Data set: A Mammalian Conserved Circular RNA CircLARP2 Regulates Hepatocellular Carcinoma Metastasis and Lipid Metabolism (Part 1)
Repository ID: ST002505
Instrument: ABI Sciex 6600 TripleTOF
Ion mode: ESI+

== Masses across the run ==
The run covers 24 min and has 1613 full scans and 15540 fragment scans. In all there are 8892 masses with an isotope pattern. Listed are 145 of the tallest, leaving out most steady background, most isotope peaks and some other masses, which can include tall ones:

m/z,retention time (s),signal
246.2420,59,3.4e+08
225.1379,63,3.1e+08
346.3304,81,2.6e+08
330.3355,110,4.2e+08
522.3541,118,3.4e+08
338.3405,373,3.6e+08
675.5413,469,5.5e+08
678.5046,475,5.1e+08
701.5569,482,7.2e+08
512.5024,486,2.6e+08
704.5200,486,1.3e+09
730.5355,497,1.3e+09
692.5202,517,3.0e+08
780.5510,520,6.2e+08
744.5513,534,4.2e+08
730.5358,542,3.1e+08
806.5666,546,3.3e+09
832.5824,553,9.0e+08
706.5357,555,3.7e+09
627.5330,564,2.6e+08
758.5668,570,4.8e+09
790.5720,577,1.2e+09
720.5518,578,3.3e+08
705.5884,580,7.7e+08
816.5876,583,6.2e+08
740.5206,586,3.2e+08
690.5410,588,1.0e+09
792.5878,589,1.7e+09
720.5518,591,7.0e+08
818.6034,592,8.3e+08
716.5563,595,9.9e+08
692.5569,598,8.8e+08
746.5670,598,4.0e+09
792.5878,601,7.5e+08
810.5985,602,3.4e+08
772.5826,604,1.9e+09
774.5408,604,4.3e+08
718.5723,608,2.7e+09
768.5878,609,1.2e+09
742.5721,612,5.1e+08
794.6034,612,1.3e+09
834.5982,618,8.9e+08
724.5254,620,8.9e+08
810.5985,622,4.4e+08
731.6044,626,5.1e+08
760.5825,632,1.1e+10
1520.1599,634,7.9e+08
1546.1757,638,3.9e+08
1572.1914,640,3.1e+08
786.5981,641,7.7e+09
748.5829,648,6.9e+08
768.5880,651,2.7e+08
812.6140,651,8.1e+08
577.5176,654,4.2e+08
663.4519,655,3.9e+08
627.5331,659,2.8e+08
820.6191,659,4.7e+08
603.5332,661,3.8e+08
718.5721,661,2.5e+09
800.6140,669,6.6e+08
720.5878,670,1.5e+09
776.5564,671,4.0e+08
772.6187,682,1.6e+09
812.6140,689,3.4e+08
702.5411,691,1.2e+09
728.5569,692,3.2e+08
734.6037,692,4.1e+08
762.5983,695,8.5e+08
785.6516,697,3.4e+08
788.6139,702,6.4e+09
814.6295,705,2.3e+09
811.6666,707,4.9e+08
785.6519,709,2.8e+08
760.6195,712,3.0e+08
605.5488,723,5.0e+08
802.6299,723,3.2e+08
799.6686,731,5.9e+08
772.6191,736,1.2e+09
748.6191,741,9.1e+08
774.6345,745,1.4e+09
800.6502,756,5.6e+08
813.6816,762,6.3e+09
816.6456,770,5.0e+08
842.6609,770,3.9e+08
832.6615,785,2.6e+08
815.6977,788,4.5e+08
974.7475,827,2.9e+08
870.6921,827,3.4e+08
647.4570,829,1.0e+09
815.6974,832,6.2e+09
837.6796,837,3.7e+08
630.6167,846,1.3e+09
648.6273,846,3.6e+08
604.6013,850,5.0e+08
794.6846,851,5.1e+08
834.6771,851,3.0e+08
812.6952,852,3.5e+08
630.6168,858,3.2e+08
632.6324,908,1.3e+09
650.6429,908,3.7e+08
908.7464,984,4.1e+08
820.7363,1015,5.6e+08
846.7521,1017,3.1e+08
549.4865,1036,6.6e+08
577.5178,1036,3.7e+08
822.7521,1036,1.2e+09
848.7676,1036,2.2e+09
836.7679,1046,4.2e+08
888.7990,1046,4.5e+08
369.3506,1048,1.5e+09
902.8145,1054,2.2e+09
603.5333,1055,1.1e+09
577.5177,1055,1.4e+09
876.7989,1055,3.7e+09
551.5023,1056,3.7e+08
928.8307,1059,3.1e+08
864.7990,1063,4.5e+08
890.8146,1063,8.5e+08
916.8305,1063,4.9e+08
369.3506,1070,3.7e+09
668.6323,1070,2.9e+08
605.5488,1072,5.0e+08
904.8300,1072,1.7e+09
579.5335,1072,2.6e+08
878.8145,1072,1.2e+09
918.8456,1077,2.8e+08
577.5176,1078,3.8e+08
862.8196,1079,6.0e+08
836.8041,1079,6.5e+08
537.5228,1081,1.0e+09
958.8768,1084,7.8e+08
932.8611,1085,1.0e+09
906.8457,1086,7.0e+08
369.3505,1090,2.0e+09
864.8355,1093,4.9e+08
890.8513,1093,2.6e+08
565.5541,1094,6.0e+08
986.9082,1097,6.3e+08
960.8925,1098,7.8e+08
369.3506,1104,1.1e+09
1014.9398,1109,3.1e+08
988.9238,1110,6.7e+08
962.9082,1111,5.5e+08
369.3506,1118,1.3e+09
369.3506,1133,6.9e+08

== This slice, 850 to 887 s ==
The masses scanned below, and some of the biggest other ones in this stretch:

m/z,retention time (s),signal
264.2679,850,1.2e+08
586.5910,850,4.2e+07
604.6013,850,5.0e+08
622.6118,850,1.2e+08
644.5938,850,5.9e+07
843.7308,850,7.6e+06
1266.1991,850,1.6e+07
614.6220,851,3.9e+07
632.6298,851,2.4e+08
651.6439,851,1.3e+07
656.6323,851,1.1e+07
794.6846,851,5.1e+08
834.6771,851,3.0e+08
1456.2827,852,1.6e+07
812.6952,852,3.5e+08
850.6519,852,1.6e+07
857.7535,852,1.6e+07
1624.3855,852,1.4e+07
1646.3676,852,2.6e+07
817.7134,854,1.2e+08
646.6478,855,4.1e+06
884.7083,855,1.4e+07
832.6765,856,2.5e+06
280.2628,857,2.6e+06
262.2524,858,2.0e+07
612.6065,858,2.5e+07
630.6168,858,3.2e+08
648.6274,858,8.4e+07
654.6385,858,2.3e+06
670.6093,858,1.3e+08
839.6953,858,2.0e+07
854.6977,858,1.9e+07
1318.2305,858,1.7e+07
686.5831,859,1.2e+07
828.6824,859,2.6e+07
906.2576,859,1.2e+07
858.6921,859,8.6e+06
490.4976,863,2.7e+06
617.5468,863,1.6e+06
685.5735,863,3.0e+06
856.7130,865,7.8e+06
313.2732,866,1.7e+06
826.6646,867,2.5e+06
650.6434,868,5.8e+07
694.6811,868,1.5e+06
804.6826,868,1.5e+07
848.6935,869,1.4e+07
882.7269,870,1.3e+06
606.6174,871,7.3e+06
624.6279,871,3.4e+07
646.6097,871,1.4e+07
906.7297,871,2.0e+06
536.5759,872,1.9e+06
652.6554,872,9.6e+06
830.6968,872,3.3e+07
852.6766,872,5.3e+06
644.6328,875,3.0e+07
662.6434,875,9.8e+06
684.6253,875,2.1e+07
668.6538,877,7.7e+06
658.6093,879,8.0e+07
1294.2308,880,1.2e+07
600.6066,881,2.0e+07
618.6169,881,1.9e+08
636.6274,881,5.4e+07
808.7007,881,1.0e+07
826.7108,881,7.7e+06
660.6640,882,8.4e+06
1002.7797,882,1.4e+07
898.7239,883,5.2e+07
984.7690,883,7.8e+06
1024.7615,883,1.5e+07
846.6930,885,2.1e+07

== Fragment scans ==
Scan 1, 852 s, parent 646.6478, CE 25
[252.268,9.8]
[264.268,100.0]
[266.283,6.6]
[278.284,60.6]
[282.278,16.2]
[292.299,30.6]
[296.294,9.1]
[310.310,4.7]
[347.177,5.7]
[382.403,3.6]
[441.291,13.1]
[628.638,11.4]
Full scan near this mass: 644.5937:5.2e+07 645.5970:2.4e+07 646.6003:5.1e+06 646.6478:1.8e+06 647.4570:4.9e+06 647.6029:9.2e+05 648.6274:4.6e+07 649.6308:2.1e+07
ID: Likely formula C43H85NO3 ([M+H-H2O]+, ion C43H84NO2+). Confidence 0.97. Class: Sphingolipids.
Peak formulas, by exact mass:
- 628.638 C43H82NO+ (loss of H2O)
- 310.310 C20H40NO+
- 296.294 C19H38NO+
- 292.299 C20H38N+
- 282.278 C18H36NO+
- 278.284 C19H36N+
- 264.268 C18H34N+

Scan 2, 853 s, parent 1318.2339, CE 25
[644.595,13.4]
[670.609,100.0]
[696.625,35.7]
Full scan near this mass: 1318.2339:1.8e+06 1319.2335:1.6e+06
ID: Tentative composition C84H162N2NaO6+. Another ion of the same compound would help confirm this. Much of the strong signal is not assigned to this ion.

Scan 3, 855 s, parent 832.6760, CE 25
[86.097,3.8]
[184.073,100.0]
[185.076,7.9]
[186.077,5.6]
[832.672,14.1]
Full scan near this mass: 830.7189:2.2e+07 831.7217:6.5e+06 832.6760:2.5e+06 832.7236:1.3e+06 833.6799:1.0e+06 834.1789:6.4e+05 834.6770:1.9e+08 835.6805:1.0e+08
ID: Lipid: PC 39:0 (C47H94NO8P, [M+H]+). Only the total of carbons and double bonds is known.
Peak formulas, by exact mass:
- 832.672 C47H95NO8P+ (precursor)
- 184.073 C5H15NO4P+

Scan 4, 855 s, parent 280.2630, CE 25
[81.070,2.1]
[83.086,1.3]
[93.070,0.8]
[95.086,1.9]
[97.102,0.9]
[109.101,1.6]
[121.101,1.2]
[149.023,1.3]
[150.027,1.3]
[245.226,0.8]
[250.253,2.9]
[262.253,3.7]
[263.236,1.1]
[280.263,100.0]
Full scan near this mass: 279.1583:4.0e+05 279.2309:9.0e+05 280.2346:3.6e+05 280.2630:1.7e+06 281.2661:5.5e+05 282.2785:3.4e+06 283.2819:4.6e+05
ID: Tentatively the lipid SPB 18:2;O2 (C18H35NO2, [M+H-H2O]+). Confidence 0.57.
Peak formulas, by exact mass:
- 280.263 C18H34NO+ (precursor)
- 263.236 C18H31O+ (loss of NH3)
- 262.253 C18H32N+ (loss of H2O)
- 250.253 C17H32N+ (loss of CH2O)
- 245.226 C18H29+ (loss of H2O + NH3)
- 121.101 C9H13+
- 109.101 C8H13+
- 97.102 C7H13+
- 95.086 C7H11+
- 93.070 C7H9+
- 83.086 C6H11+
- 81.070 C6H9+

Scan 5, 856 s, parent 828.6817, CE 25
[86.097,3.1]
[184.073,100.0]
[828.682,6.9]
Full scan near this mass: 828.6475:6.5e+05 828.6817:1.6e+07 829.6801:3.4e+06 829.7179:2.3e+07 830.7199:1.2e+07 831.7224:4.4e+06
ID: Likely formula C48H94NO7P ([M+H]+, ion C48H95NO7P+). Confidence 1.00. Class: Glycerophospholipids.
Peak formulas, by exact mass:
- 828.682 C48H95NO7P+ (precursor)
- 184.073 C5H15NO4P+

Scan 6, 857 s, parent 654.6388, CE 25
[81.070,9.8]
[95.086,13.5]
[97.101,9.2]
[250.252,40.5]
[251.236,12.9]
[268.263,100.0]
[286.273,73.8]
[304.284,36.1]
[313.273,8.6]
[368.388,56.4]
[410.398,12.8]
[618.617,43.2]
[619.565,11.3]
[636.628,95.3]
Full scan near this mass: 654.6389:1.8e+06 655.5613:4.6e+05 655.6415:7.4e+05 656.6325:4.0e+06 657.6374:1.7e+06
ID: Likely formula C41H83NO4 ([M+H]+, ion C41H84NO4+). Confidence 0.99.
Peak formulas, by exact mass:
- 636.628 C41H82NO3+ (loss of H2O)
- 618.617 C41H80NO2+ (loss of 2 H2O)
- 410.398 C26H52NO2+
- 368.388 C24H50NO+
- 313.273 C19H37O3+
- 304.284 C17H38NO3+
- 286.273 C17H36NO2+
- 268.263 C17H34NO+
- 250.252 C17H32N+
- 97.101 C7H13+
- 95.086 C7H11+
- 81.070 C6H9+

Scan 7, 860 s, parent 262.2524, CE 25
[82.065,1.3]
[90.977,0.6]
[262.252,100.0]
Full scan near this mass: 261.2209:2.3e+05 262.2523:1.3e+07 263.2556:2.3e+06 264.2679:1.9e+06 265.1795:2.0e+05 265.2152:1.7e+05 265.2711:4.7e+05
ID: Comes out with scan 4, and the two masses fit one molecule, C18H35NO2, as [M+H-H2O]+ there and [M+H-2H2O]+ here. So this ion is probably C18H32N+.
Peak formulas, by exact mass:
- 262.252 C18H32N+ (precursor)
- 82.065 C5H8N+

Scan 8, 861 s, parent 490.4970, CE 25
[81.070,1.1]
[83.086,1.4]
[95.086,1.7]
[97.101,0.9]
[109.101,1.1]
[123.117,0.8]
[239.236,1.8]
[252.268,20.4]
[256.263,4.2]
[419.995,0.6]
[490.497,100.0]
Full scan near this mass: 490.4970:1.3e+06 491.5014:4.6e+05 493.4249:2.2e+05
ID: The ion is best explained as C33H64NO+.
Peak formulas, by exact mass:
- 490.497 C33H64NO+ (precursor)
- 256.263 C16H34NO+
- 252.268 C17H34N+
- 239.236 C16H31O+
- 109.101 C8H13+
- 97.101 C7H13+
- 95.086 C7H11+
- 83.086 C6H11+
- 81.070 C6H9+

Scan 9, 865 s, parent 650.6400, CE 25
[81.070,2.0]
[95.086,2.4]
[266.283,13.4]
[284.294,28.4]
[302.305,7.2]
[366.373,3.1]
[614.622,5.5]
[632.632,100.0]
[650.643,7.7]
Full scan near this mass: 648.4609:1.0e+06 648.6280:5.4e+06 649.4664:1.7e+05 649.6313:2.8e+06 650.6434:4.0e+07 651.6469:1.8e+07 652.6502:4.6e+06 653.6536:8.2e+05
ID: Likely formula C42H83NO3 ([M+H]+, ion C42H84NO3+). Confidence 1.00. Class: Sphingolipids.
Peak formulas, by exact mass:
- 650.643 C42H84NO3+ (precursor)
- 632.632 C42H82NO2+ (loss of H2O)
- 614.622 C42H80NO+ (loss of 2 H2O)
- 302.305 C18H40NO2+
- 284.294 C18H38NO+
- 266.283 C18H36N+

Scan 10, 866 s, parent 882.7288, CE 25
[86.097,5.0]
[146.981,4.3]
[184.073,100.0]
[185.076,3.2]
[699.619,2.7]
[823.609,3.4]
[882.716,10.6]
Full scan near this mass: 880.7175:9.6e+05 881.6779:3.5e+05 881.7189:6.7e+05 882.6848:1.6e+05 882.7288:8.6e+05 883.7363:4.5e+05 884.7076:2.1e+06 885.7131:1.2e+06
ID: Likely formula C52H100NO7P ([M+H]+, ion C52H101NO7P+). Confidence 0.71. Class: Glycerophospholipids.
Peak formulas, by exact mass:
- 184.073 C5H15NO4P+
- 86.097 C5H12N+

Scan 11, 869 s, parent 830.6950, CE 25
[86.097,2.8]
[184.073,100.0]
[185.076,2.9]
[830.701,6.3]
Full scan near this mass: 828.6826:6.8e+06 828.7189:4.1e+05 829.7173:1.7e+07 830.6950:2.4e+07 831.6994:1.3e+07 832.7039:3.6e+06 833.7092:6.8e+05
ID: [M+H]+ of PC O-40:1, C48H96NO7P. Confidence 0.95.
Peak formulas, by exact mass:
- 830.701 C48H97NO7P+ (precursor)
- 184.073 C5H15NO4P+

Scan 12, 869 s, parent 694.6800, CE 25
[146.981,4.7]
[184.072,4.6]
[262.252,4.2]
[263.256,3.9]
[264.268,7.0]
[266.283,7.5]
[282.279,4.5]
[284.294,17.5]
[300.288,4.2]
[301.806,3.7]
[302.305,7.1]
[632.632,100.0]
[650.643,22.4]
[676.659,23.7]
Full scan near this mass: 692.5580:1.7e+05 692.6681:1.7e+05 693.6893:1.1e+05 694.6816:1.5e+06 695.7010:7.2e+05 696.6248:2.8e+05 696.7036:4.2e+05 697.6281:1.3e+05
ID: Ranked ion formulas (unconfirmed): C43H88N3O3+, score 0.27.

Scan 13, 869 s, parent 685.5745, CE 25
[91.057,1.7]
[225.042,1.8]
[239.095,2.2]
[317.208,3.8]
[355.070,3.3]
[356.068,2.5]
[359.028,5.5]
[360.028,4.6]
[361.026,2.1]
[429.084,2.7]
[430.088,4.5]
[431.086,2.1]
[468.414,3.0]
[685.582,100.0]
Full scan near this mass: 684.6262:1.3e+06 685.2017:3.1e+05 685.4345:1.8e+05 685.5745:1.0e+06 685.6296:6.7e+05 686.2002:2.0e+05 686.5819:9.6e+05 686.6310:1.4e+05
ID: Not annotated. The spectrum may be mixed.

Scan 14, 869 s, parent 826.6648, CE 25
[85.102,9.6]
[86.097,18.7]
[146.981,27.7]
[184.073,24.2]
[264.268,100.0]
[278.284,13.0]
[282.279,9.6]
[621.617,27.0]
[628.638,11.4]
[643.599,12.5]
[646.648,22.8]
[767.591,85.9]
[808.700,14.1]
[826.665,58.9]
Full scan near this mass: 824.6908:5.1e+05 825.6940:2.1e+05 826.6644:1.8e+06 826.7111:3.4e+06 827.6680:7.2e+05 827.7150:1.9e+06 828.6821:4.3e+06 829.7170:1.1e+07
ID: Probably PC O-38:0, C46H94NO7P, as [M+Na]+. Another ion of the same compound would help confirm this. Confidence 0.83. The spectrum may be mixed.
Peak formulas, by exact mass:
- 826.665 C46H94NNaO7P+ (precursor)
- 767.591 C43H85NaO7P+ (loss of C3H9N)
- 643.599 C41H80NaO3+
- 621.617 C41H81O3+
- 282.279 C18H36NO+
- 278.284 C19H36N+
- 264.268 C18H34N+
- 146.981 C2H5NaO4P+
- 86.097 C5H12N+
- 85.102 C6H13+

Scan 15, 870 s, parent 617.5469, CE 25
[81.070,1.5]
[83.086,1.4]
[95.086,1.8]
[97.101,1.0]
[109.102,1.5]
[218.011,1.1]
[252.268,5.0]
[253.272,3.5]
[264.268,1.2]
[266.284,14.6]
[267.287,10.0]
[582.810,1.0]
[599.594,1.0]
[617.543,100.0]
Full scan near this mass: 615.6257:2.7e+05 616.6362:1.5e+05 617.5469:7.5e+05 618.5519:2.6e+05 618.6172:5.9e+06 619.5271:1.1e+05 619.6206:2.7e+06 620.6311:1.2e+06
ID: Small ions: 109.102 C8H13+, 97.101 C7H13+, 95.086 C7H11+, 83.086 C6H11+, 81.070 C6H9+.

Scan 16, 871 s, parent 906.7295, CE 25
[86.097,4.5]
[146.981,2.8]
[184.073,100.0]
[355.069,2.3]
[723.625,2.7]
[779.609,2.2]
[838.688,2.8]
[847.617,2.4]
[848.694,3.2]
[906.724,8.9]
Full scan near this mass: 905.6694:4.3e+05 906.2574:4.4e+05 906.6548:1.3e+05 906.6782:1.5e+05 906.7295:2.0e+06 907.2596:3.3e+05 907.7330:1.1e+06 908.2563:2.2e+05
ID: Tentative composition C54H101NO7P+. Another ion of the same compound would help confirm this. Confidence 0.71.
Peak formulas, by exact mass:
- 906.724 C54H101NO7P+ (precursor)
- 184.073 C5H15NO4P+
- 86.097 C5H12N+

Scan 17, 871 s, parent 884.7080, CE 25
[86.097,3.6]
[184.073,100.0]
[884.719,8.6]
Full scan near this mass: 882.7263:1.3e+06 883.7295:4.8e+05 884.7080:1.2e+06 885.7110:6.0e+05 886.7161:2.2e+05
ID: Tentative composition C51H99NO8P+. Confidence 0.88. Class: Glycerophospholipids.
Peak formulas, by exact mass:
- 884.719 C51H99NO8P+ (precursor)
- 184.073 C5H15NO4P+

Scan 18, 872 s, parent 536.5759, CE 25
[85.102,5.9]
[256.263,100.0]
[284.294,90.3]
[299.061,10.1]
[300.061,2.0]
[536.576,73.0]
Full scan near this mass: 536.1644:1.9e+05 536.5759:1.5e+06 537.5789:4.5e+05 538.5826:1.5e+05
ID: Tentative composition C36H74NO+. Confidence 0.60.
Possible structures for C36H73NO [M+H]+ (probability):
- CCCCCCCCCCCCCCCCCCCCNC(=O)CCCCCCCCCCCCCCC (in silico), p=12%
- N-octadecyloctadecanamide, CCCCCCCCCCCCCCCCCCNC(=O)CCCCCCCCCCCCCCCCC, p=10%
- not listed, p=78%
Peak formulas, by exact mass:
- 536.576 C36H74NO+ (precursor)
- 284.294 C18H38NO+
- 256.263 C16H34NO+
- 85.102 C6H13+

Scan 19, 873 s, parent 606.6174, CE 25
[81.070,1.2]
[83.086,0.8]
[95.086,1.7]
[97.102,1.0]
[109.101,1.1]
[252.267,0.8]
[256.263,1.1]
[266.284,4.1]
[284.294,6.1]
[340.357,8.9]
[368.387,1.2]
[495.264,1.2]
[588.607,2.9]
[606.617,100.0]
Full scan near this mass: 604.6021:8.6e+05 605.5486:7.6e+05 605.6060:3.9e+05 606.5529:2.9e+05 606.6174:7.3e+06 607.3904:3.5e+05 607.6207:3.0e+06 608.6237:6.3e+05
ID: The ion is C40H80NO2+. Confidence 0.99. Class: Sphingolipids.
Peak formulas, by exact mass:
- 606.617 C40H80NO2+ (precursor)
- 588.607 C40H78NO+ (loss of H2O)
- 340.357 C22H46NO+
- 284.294 C18H38NO+
- 266.284 C18H36N+
- 256.263 C16H34NO+
- 109.101 C8H13+
- 97.102 C7H13+
- 95.086 C7H11+
- 83.086 C6H11+
- 81.070 C6H9+

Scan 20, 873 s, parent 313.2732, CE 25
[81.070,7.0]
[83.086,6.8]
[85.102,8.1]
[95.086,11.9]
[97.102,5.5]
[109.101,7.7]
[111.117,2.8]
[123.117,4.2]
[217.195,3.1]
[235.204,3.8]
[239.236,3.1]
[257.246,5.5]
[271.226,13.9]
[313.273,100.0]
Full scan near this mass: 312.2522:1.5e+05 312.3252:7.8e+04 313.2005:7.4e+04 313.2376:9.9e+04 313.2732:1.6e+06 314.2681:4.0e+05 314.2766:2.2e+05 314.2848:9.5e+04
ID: Probably MG 16:0, C19H38O4, as [M+H-H2O]+. Confidence 0.72.
Peak formulas, by exact mass:
- 313.273 C19H37O3+ (precursor)
- 271.226 C16H31O3+ (loss of C3H6)
- 217.195 C16H25+
- 123.117 C9H15+
- 111.117 C8H15+
- 109.101 C8H13+
- 97.102 C7H13+
- 95.086 C7H11+
- 85.102 C6H13+
- 83.086 C6H11+
- 81.070 C6H9+

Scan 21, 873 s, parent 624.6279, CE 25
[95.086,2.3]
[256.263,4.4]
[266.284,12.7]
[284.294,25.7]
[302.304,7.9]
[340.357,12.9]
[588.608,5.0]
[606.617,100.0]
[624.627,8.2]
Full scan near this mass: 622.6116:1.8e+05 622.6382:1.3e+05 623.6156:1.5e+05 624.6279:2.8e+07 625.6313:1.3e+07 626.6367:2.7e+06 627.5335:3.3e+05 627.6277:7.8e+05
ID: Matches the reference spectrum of Cer 40:0;O2: C40H81NO3, ion [M+H]+.
Peak formulas, by exact mass:
- 624.627 C40H82NO3+ (precursor)
- 606.617 C40H80NO2+ (loss of H2O)
- 588.608 C40H78NO+ (loss of 2 H2O)
- 340.357 C22H46NO+
- 284.294 C18H38NO+
- 266.284 C18H36N+
- 256.263 C16H34NO+
- 95.086 C7H11+

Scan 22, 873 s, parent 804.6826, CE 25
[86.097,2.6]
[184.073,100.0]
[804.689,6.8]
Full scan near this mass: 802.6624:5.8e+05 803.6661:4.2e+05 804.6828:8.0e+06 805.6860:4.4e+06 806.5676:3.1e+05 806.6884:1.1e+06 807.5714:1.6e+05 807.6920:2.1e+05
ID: Elutes with scan 14, and the two masses fit one molecule, C46H94NO7P, as [M+Na]+ there and [M+H]+ here. That would make the ion C46H95NO7P+.
Peak formulas, by exact mass:
- 804.689 C46H95NO7P+ (precursor)
- 184.073 C5H15NO4P+

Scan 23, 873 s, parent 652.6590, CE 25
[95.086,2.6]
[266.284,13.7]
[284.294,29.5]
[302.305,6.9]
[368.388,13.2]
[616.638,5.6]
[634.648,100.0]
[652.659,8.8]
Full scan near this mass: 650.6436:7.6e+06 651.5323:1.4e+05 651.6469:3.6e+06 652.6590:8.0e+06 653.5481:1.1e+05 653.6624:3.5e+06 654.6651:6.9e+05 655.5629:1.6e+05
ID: The ion is C42H86NO3+.

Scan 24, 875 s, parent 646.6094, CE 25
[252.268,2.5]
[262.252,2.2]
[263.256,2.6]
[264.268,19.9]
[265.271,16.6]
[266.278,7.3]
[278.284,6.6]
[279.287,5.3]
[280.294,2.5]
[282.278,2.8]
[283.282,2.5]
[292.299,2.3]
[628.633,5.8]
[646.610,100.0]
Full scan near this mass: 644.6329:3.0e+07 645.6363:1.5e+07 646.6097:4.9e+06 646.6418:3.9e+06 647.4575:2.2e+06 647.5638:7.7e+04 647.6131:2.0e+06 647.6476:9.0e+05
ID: Comes out with scan 21, and the two masses fit one molecule, C40H81NO3, as [M+H]+ there and [M+Na]+ here. Going by this scan only: The ion is C42H80NO3+. A better scan would help confirm this.

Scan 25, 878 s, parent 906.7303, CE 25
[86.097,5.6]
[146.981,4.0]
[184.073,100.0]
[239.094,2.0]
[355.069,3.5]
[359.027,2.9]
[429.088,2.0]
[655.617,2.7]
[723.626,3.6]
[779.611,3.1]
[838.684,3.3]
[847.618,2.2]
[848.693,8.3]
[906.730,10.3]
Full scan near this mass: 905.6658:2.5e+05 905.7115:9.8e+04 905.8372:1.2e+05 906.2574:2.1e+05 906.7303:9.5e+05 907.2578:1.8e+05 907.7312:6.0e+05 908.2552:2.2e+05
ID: Likely formula C54H100NO7P ([M+H]+, ion C54H101NO7P+). Confidence 0.82.
Peak formulas, by exact mass:
- 906.730 C54H101NO7P+ (precursor)
- 184.073 C5H15NO4P+
- 86.097 C5H12N+

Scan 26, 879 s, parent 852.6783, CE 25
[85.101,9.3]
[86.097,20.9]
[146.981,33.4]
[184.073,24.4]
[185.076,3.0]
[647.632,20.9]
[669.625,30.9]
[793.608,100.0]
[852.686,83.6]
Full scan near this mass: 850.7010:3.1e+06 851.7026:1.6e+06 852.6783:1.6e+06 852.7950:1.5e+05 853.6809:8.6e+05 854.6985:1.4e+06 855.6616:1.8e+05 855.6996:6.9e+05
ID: Elutes with scan 11, and the two masses fit one molecule, C48H96NO7P, as [M+H]+ there and [M+Na]+ here. So this ion is probably C48H96NNaO7P+.
Peak formulas, by exact mass:
- 852.686 C48H96NNaO7P+ (precursor)
- 793.608 C45H87NaO7P+ (loss of C3H9N)
- 146.981 C2H5NaO4P+
- 86.097 C5H12N+
- 85.101 C6H13+

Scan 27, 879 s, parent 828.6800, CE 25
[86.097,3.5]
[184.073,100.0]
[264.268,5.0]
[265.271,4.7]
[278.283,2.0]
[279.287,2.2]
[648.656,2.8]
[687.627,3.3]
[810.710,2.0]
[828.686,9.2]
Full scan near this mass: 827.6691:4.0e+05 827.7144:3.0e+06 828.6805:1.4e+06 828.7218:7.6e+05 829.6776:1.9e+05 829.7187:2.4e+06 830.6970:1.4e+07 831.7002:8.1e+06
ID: ether phosphatidylcholine; PC O-40:2; C48H94NO7P; [M+H]+. Sum composition; the individual chains are not resolved.
Peak formulas, by exact mass:
- 828.686 C48H95NO7P+ (precursor)
- 264.268 C18H34N+
- 184.073 C5H15NO4P+

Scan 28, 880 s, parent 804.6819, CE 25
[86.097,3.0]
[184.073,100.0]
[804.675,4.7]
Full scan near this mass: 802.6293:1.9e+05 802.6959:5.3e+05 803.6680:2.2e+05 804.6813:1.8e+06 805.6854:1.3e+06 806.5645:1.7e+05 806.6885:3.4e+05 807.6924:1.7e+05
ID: Appears at about the same time as scan 14, and together they fit one molecule, C46H94NO7P, as [M+Na]+ there and [M+H]+ here. The ion is then C46H95NO7P+.
Peak formulas, by exact mass:
- 804.675 C46H95NO7P+ (precursor)
- 184.073 C5H15NO4P+

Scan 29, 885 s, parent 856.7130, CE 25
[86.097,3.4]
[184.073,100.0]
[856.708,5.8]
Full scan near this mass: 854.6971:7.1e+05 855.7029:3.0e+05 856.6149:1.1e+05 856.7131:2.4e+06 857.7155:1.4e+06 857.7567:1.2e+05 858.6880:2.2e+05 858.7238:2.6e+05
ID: Likely formula C50H98NO7P ([M+H]+, ion C50H99NO7P+). Confidence 0.84. Class: Glycerophospholipids.
Peak formulas, by exact mass:
- 856.708 C50H99NO7P+ (precursor)
- 184.073 C5H15NO4P+

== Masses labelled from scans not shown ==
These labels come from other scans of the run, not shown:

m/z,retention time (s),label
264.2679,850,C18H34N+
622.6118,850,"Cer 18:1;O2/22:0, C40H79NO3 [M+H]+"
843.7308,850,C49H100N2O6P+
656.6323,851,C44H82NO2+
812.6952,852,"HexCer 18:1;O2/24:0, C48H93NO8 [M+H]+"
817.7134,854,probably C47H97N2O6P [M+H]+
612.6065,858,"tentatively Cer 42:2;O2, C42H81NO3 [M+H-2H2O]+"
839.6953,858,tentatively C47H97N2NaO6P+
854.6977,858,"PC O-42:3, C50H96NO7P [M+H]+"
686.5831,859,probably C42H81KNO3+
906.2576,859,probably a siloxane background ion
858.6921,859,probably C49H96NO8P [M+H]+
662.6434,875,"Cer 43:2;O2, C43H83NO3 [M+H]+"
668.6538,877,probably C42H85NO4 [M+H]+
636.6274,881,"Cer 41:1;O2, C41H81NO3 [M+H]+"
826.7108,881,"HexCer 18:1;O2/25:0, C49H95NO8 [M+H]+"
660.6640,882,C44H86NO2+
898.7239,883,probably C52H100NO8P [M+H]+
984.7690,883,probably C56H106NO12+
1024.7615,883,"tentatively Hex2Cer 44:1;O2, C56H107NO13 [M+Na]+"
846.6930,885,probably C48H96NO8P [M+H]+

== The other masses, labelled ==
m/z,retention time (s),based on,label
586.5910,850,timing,probably [M+H-2H2O]+ of the molecule that gives 622.6118 (Cer 18:1;O2/22:0)
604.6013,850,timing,probably [M+H-H2O]+ of the molecule that gives 622.6118 (Cer 18:1;O2/22:0)
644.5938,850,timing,probably [M+Na]+ of the molecule that gives 622.6118 (Cer 18:1;O2/22:0)
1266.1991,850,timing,probably [2M+Na]+ of the molecule that gives 622.6118 (Cer 18:1;O2/22:0)
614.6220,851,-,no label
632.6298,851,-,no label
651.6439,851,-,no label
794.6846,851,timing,probably [M+H-H2O]+ of the molecule that gives 812.6952 (HexCer 18:1;O2/24:0)
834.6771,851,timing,probably [M+Na]+ of the molecule that gives 812.6952 (HexCer 18:1;O2/24:0)
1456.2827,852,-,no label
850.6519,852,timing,probably [M+K]+ of the molecule that gives 812.6952 (HexCer 18:1;O2/24:0)
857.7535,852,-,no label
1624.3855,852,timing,probably [2M+H]+ of the molecule that gives 812.6952 (HexCer 18:1;O2/24:0)
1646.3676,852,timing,probably [2M+Na]+ of the molecule that gives 812.6952 (HexCer 18:1;O2/24:0)
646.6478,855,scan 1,probably C43H85NO3 [M+H-H2O]+
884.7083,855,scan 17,tentatively C51H99NO8P+
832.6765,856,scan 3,"PC 39:0, C47H94NO8P [M+H]+"
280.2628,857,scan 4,"tentatively SPB 18:2;O2, C18H35NO2 [M+H-H2O]+"
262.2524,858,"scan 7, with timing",probably [M+H-2H2O]+ of the molecule that gives 280.2628 (tentatively SPB 18:2;O2)
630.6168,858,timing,probably [M+H-H2O]+ of the molecule that gives 612.6065 (tentatively Cer 42:2;O2)
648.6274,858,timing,probably [M+H]+ of the molecule that gives 612.6065 (tentatively Cer 42:2;O2)
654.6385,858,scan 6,probably C41H83NO4 [M+H]+
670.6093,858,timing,probably [M+Na]+ of the molecule that gives 612.6065 (tentatively Cer 42:2;O2)
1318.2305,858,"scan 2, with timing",probably [2M+Na]+ of the molecule that gives 612.6065 (tentatively Cer 42:2;O2)
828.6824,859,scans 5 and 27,"PC O-40:2, C48H94NO7P [M+H]+"
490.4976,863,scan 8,C33H64NO+
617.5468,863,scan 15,no label
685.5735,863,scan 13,no label
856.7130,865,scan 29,probably C50H98NO7P [M+H]+
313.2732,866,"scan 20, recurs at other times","likely MG 16:0, C19H38O4 [M+H-H2O]+ (perhaps background, or a peak's tail)"
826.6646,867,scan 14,"likely PC O-38:0, C46H94NO7P [M+Na]+ (the spectrum may be mixed)"
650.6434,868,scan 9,probably C42H83NO3 [M+H]+
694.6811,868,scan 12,no label
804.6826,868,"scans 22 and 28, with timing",probably [M+H]+ of the molecule that gives 826.6646 (likely PC O-38:0)
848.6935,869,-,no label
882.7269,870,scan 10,probably C52H100NO7P [M+H]+
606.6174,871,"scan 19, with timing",probably [M+H-H2O]+ of the molecule that gives 624.6279 (putatively Cer 40:0;O2)
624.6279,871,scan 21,"putatively Cer 40:0;O2, C40H81NO3 [M+H]+"
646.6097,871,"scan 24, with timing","probably C42H80NO3+, though it may just be [M+Na]+ of the molecule that gives 624.6279 (putatively Cer 40:0;O2)"
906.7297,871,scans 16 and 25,probably C54H100NO7P [M+H]+
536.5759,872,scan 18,tentatively C36H74NO+
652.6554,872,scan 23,probably C42H86NO3+
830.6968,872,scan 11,"PC O-40:1, C48H96NO7P [M+H]+"
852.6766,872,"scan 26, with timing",probably [M+Na]+ of the molecule that gives 830.6968 (PC O-40:1)
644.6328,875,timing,probably [M+H-H2O]+ of the molecule that gives 662.6434 (Cer 43:2;O2)
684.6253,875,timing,probably [M+Na]+ of the molecule that gives 662.6434 (Cer 43:2;O2)
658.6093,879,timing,probably [M+Na]+ of the molecule that gives 636.6274 (Cer 41:1;O2)
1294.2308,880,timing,probably [2M+Na]+ of the molecule that gives 636.6274 (Cer 41:1;O2)
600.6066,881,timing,probably [M+H-2H2O]+ of the molecule that gives 636.6274 (Cer 41:1;O2)
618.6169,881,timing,probably [M+H-H2O]+ of the molecule that gives 636.6274 (Cer 41:1;O2)
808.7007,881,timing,probably [M+H-H2O]+ of the molecule that gives 826.7108 (HexCer 18:1;O2/25:0)
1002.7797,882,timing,probably [M+H]+ of the molecule that gives 1024.7615 (tentatively Hex2Cer 44:1;O2)

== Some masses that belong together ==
- At 850 s, 5 masses probably come from one molecule, Cer 18:1;O2/22:0 (C40H79NO3): 622.6118 [M+H]+, 644.5938 [M+Na]+, 604.6013 [M+H-H2O]+, 586.5910 [M+H-2H2O]+ and 1266.1991 [2M+Na]+.
- At 852 s, 6 masses probably come from one molecule, HexCer 18:1;O2/24:0 (C48H93NO8): 812.6952 [M+H]+, 834.6771 [M+Na]+, 850.6519 [M+K]+, 794.6846 [M+H-H2O]+, 1624.3855 [2M+H]+ and 1646.3676 [2M+Na]+.
- At 857 s, 2 masses probably come from one molecule, tentatively SPB 18:2;O2 (C18H35NO2): 280.2628 [M+H-H2O]+ and 262.2524 [M+H-2H2O]+.
- At 858 s, 5 masses probably come from one molecule, tentatively Cer 42:2;O2 (C42H81NO3): 612.6065 [M+H-2H2O]+, 648.6274 [M+H]+, 670.6093 [M+Na]+, 630.6168 [M+H-H2O]+ and 1318.2305 [2M+Na]+.
- At 867 s, 2 masses probably come from one molecule, likely PC O-38:0 (C46H94NO7P): 826.6646 [M+Na]+ and 804.6826 [M+H]+.
- At 871 s, 2 masses probably come from one molecule, putatively Cer 40:0;O2 (C40H81NO3): 624.6279 [M+H]+ and 606.6174 [M+H-H2O]+.
- At 872 s, 2 masses probably come from one molecule, PC O-40:1 (C48H96NO7P): 830.6968 [M+H]+ and 852.6766 [M+Na]+.
- At 875 s, 3 masses probably come from one molecule, Cer 43:2;O2 (C43H83NO3): 662.6434 [M+H]+, 684.6253 [M+Na]+ and 644.6328 [M+H-H2O]+.
- At 881 s, 5 masses probably come from one molecule, Cer 41:1;O2 (C41H81NO3): 636.6274 [M+H]+, 658.6093 [M+Na]+, 618.6169 [M+H-H2O]+, 600.6066 [M+H-2H2O]+ and 1294.2308 [2M+Na]+.
- At 881 s, 2 masses probably come from one molecule, HexCer 18:1;O2/25:0 (C49H95NO8): 826.7108 [M+H]+ and 808.7007 [M+H-H2O]+.
- At 883 s, 2 masses probably come from one molecule, tentatively Hex2Cer 44:1;O2 (C56H107NO13): 1024.7615 [M+Na]+ and 1002.7797 [M+H]+.